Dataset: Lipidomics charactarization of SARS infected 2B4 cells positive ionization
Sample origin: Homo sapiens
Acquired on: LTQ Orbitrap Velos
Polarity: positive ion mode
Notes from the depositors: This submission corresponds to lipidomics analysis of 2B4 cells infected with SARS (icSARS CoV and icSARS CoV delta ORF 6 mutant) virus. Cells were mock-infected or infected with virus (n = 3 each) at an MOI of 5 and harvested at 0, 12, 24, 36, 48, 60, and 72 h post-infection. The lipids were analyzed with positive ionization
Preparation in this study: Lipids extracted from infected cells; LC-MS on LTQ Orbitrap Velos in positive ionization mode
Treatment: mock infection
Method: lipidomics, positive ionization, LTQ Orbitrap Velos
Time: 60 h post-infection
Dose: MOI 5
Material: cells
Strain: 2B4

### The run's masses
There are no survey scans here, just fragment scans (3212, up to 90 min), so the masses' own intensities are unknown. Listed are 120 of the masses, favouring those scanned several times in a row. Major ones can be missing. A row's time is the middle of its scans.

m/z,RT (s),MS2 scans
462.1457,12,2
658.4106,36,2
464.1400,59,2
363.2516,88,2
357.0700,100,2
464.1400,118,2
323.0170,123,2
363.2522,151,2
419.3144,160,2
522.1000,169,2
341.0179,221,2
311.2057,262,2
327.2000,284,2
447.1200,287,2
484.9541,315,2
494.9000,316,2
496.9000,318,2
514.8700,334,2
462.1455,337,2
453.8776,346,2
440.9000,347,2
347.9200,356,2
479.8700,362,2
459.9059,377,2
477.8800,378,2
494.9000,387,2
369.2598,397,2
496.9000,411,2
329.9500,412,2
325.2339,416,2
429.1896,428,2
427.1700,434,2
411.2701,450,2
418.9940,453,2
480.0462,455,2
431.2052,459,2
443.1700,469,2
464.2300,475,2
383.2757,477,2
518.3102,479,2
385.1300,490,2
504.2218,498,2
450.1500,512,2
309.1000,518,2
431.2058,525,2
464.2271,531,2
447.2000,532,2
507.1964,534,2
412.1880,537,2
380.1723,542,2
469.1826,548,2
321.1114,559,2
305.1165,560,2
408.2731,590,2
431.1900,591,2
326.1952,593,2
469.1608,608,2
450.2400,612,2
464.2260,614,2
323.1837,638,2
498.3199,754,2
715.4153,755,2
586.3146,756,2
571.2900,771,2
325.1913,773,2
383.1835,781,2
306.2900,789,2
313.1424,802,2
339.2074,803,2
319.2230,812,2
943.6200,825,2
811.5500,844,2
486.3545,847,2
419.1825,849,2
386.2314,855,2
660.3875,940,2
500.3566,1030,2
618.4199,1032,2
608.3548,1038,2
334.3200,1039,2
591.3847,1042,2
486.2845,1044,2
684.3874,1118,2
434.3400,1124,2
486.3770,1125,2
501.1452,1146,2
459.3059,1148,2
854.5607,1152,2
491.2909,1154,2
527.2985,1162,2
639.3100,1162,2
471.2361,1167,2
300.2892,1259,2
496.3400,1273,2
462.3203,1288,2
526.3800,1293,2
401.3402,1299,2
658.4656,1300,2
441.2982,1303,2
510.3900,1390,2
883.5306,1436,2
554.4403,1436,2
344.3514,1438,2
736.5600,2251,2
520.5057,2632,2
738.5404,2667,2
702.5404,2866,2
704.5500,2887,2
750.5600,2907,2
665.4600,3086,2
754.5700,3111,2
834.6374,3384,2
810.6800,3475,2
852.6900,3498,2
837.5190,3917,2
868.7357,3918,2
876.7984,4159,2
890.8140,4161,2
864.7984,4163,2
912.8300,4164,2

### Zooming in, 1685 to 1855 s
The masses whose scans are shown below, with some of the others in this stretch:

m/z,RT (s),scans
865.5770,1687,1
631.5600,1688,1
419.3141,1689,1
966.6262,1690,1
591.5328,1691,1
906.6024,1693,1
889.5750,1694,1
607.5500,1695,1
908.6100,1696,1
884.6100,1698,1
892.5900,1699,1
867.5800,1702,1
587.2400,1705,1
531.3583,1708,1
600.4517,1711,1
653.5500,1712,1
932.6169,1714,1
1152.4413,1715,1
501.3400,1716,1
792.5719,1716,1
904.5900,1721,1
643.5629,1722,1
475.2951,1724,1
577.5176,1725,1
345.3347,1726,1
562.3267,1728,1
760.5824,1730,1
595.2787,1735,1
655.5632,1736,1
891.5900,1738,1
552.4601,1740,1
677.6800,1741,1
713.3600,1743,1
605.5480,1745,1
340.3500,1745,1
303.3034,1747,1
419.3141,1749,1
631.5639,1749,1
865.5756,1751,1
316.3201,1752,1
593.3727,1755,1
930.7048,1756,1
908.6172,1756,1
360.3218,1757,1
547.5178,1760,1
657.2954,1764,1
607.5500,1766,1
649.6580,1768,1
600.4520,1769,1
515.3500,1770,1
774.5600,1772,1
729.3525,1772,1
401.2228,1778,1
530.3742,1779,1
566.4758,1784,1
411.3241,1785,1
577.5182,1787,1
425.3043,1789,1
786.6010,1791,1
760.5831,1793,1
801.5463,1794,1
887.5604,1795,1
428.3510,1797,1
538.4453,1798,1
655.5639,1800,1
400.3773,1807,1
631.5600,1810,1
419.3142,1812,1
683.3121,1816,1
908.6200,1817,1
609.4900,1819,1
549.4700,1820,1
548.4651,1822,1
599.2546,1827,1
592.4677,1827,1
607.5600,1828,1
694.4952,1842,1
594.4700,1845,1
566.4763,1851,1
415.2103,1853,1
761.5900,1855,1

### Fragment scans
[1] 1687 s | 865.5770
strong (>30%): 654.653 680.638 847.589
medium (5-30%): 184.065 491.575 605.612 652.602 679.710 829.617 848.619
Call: Probably PI 36:1, C45H85O13P, as [M+H]+. This ion alone may not settle the call. Estimated probability 0.83.

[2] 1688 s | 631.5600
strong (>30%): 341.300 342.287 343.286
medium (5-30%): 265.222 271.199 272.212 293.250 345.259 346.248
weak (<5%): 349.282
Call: Tentative composition C41H75O4+. This scan alone may not settle the call. Much of the strong signal is not assigned to this ion.

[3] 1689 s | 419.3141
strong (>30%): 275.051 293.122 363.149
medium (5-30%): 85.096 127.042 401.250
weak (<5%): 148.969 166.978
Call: Tentative composition C26H43O4+. This scan alone may not settle the call. Much of the strong signal is not assigned to this ion.

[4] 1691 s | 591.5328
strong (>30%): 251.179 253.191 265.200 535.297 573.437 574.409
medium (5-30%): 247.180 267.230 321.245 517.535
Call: The ion is C38H71O4+. This scan alone may not settle the call.

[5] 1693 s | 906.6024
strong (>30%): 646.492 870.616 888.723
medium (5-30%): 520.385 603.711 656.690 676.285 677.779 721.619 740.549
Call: Tentative composition C47H89NO13P+. This ion alone may not settle the call. Much of the strong signal is not assigned to this ion.

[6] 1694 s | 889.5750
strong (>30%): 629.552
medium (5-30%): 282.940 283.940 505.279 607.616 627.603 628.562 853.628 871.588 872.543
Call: Probably PI 38:3, C47H85O13P, as [M+H]+. Estimated probability 0.75.
Annotated peaks: 629.552 = C41H73O4+ | 607.616 = C44H79+

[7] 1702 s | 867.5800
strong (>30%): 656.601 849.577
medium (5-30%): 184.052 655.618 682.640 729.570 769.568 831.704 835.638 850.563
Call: Tentative composition C47H84N2O10P+. This ion alone may not settle the call. Estimated probability 0.53.
Annotated peaks: 850.563 = C47H81NO10P+ | 849.577 = C47H82N2O9P+

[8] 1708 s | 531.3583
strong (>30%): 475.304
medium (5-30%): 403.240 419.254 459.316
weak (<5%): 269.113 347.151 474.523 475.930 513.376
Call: Tentative composition C32H52O4P+. This scan alone may not settle the call. Much of the strong signal is not assigned to this ion.

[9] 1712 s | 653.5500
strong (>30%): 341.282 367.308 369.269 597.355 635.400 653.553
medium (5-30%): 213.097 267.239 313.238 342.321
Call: The ion is C43H73O4+. This scan alone may not settle the call. Much of the strong signal is not assigned to this ion.

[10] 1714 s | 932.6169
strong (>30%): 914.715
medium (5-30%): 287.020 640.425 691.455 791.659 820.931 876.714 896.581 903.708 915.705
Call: Tentative composition C49H91NO13P+. Much of the strong signal is not assigned to this ion.

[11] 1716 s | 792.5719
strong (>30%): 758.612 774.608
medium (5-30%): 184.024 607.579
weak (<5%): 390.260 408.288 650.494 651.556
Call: Tentative composition C42H83NO10P+. Much of the strong signal is not assigned to this ion.

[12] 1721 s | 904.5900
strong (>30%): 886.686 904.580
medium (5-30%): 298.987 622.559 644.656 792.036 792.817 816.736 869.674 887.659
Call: Tentative composition C47H87NO13P+. This scan alone may not settle the call. Much of the strong signal is not assigned to this ion.

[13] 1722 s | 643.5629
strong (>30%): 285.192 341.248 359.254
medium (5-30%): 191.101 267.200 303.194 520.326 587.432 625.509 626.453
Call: Tentative composition C42H75O4+. This scan alone may not settle the call.

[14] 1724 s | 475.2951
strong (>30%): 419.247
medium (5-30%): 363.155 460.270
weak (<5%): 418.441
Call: The ion is C28H44O4P+. This scan alone may not settle the call.

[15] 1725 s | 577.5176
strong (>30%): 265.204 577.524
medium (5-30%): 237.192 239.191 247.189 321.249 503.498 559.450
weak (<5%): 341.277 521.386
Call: The ion is C37H69O4+. This scan alone may not settle the call.

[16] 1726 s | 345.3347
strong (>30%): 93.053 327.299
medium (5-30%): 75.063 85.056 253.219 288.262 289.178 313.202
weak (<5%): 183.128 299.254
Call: Tentative composition C21H45O3+. This scan alone may not settle the call. Much of the strong signal is not assigned to this ion.

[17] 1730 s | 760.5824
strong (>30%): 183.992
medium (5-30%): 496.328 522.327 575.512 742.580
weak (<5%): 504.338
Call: C42H83NO8P+; most likely C42H82NO8P as [M+H]+. No structure assigned. Estimated probability 0.84. Likely class: Glycerophospholipids. This scan alone may not settle the call.
Annotated peaks: 742.580 = C42H81NO7P+

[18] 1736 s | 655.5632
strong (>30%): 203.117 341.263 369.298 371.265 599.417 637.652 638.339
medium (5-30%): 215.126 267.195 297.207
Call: The ion is C43H75O4+. This scan alone may not settle the call.

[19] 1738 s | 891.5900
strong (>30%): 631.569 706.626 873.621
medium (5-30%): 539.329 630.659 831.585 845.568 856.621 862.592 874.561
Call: Tentative composition C47H88O13P+.

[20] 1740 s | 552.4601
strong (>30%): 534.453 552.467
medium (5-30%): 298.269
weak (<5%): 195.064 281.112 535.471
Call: A weak lead: Cer 33:3;O4, C33H61NO5, [M+H]+. This scan alone may not settle the call. Estimated probability 0.59.
Annotated peaks: 552.467 = precursor | 534.453 = C33H60NO4+

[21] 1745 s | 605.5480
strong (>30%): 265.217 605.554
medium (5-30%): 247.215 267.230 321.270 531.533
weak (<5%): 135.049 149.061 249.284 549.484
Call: C39H73O4+; most likely C39H74O5 as [M+H-H2O]+. No structure assigned. Estimated probability 0.88. Likely class: Glycerolipids. This scan alone may not settle the call.
Annotated peaks: 605.554 = precursor | 549.484 = C35H65O4+ | 267.230 = C17H31O2+ | 265.217 = C17H29O2+ | 149.061 = C9H9O2+

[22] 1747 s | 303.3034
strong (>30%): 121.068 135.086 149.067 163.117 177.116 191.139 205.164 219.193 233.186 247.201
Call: The ion is C22H39+. This scan alone may not settle the call. Much of the strong signal is not assigned to this ion.

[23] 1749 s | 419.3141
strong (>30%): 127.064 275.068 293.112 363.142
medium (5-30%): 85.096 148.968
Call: The ion is C26H43O4+. This scan alone may not settle the call. Much of the strong signal is not assigned to this ion.

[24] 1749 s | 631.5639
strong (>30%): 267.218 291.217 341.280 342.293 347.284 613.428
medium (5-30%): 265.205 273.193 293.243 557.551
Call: Tentative composition C41H75O4+. This scan alone may not settle the call.

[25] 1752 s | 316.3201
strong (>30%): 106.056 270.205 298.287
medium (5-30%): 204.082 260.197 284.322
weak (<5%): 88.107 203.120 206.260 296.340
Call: Tentative composition C19H42NO2+. This scan alone may not settle the call.

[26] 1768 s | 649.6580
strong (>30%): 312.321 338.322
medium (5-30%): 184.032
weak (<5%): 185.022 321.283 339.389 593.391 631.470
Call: Tentative composition C42H85N2O2+. This scan alone may not settle the call. Much of the strong signal is not assigned to this ion.

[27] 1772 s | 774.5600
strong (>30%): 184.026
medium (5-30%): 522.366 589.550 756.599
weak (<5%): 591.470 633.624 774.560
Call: A weak lead: PS O-36:2, C42H80NO9P, [M+H]+. Estimated probability 0.53.
Annotated peaks: 774.560 = precursor | 184.026 = C7H6NO5+

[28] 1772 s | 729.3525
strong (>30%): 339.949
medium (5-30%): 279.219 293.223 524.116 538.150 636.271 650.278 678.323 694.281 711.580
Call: No formula scored well. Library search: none.

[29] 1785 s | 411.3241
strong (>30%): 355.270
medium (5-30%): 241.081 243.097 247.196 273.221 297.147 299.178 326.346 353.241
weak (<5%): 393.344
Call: Tentative composition C28H43O2+. This scan alone may not settle the call. Much of the strong signal is not assigned to this ion.

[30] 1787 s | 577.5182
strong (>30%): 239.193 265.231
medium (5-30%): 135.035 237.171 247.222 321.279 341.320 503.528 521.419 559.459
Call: Tentative composition C37H69O4+. This scan alone may not settle the call.

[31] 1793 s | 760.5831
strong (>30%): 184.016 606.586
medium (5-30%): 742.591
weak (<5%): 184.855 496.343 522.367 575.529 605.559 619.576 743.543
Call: A weak lead: PC 34:1, C42H82NO8P, [M+H]+. This scan alone may not settle the call. Estimated probability 0.59.
Annotated peaks: 184.016 = C7H7NO3P+

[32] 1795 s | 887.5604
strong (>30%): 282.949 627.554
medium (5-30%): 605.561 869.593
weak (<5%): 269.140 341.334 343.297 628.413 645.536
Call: C45H85NaO13P+; most likely C45H85O13P as [M+Na]+. No structure assigned. Estimated probability 0.90. Likely class: Glycerophospholipids. This scan alone may not settle the call.
Annotated peaks: 282.949 = C6H4O11P+

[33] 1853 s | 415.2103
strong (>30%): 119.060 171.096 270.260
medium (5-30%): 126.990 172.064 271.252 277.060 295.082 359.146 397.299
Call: Tentative composition C24H31O6+. This scan alone may not settle the call. Much of the strong signal is not assigned to this ion.

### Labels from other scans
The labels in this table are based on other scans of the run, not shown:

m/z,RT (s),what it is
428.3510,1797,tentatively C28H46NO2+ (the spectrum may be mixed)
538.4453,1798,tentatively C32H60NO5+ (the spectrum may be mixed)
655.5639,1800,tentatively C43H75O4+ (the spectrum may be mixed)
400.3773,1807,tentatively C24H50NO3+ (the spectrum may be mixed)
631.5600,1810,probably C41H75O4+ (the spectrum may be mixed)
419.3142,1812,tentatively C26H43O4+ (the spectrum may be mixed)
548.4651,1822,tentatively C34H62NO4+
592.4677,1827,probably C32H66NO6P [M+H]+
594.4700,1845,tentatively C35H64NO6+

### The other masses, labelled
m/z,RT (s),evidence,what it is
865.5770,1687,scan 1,"likely PI 36:1, C45H85O13P [M+H]+"
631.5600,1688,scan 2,tentatively C41H75O4+ (the spectrum may be mixed)
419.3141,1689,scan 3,tentatively C26H43O4+ (the spectrum may be mixed)
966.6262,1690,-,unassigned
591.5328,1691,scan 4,probably C38H71O4+
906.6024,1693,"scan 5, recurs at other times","tentatively C47H89NO13P+ (the spectrum may be mixed) (perhaps background, or a peak's tail)"
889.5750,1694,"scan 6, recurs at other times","likely PI 38:3, C47H85O13P [M+H]+ (perhaps background, or a peak's tail)"
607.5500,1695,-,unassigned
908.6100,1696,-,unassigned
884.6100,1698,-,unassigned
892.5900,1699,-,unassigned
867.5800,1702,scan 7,tentatively C47H84N2O10P+
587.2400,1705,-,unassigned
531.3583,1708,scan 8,tentatively C32H52O4P+ (the spectrum may be mixed)
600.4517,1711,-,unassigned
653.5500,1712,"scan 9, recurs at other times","probably C43H73O4+ (the spectrum may be mixed) (perhaps background, or a peak's tail)"
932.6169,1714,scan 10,tentatively C49H91NO13P+ (the spectrum may be mixed)
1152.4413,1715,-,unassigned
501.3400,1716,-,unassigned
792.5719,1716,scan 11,tentatively C42H83NO10P+ (the spectrum may be mixed)
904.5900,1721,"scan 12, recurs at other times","tentatively C47H87NO13P+ (the spectrum may be mixed) (perhaps background, or a peak's tail)"
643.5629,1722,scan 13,tentatively C42H75O4+
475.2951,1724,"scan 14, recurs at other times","probably C28H44O4P+ (perhaps background, or a peak's tail)"
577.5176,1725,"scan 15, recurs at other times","probably C37H69O4+ (perhaps background, or a peak's tail)"
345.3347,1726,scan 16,tentatively C21H45O3+ (the spectrum may be mixed)
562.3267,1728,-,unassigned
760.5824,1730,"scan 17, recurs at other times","probably C42H82NO8P [M+H]+ (perhaps background, or a peak's tail)"
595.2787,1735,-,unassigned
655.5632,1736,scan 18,probably C43H75O4+
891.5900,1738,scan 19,tentatively C47H88O13P+
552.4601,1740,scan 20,"tentatively Cer 33:3;O4, C33H61NO5 [M+H]+"
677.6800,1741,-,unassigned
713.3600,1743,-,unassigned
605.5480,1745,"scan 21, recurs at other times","probably C39H74O5 [M+H-H2O]+ (perhaps background, or a peak's tail)"
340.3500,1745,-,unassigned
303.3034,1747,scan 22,probably C22H39+ (the spectrum may be mixed)
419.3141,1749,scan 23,probably C26H43O4+ (the spectrum may be mixed)
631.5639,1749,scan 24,tentatively C41H75O4+
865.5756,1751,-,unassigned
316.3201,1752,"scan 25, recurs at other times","tentatively C19H42NO2+ (perhaps background, or a peak's tail)"
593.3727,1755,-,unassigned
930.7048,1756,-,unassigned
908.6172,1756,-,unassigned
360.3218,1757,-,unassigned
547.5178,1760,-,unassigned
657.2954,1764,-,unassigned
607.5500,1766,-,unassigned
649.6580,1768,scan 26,tentatively C42H85N2O2+ (the spectrum may be mixed)
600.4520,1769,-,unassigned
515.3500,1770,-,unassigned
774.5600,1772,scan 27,"tentatively PS O-36:2, C42H80NO9P [M+H]+"
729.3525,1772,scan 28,unassigned
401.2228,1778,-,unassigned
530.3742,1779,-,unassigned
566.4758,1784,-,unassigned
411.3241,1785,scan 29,tentatively C28H43O2+ (the spectrum may be mixed)
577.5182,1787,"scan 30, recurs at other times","tentatively C37H69O4+ (perhaps background, or a peak's tail)"
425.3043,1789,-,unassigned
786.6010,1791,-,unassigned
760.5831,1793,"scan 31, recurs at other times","tentatively PC 34:1, C42H82NO8P [M+H]+ (perhaps background, or a peak's tail)"
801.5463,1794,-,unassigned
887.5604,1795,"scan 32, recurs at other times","probably C45H85O13P [M+Na]+ (perhaps background, or a peak's tail)"
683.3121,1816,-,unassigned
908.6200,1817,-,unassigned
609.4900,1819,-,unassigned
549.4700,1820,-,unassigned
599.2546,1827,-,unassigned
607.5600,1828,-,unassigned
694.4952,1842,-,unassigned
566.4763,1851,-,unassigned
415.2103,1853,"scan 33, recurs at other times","tentatively C24H31O6+ (the spectrum may be mixed) (perhaps background, or a peak's tail)"
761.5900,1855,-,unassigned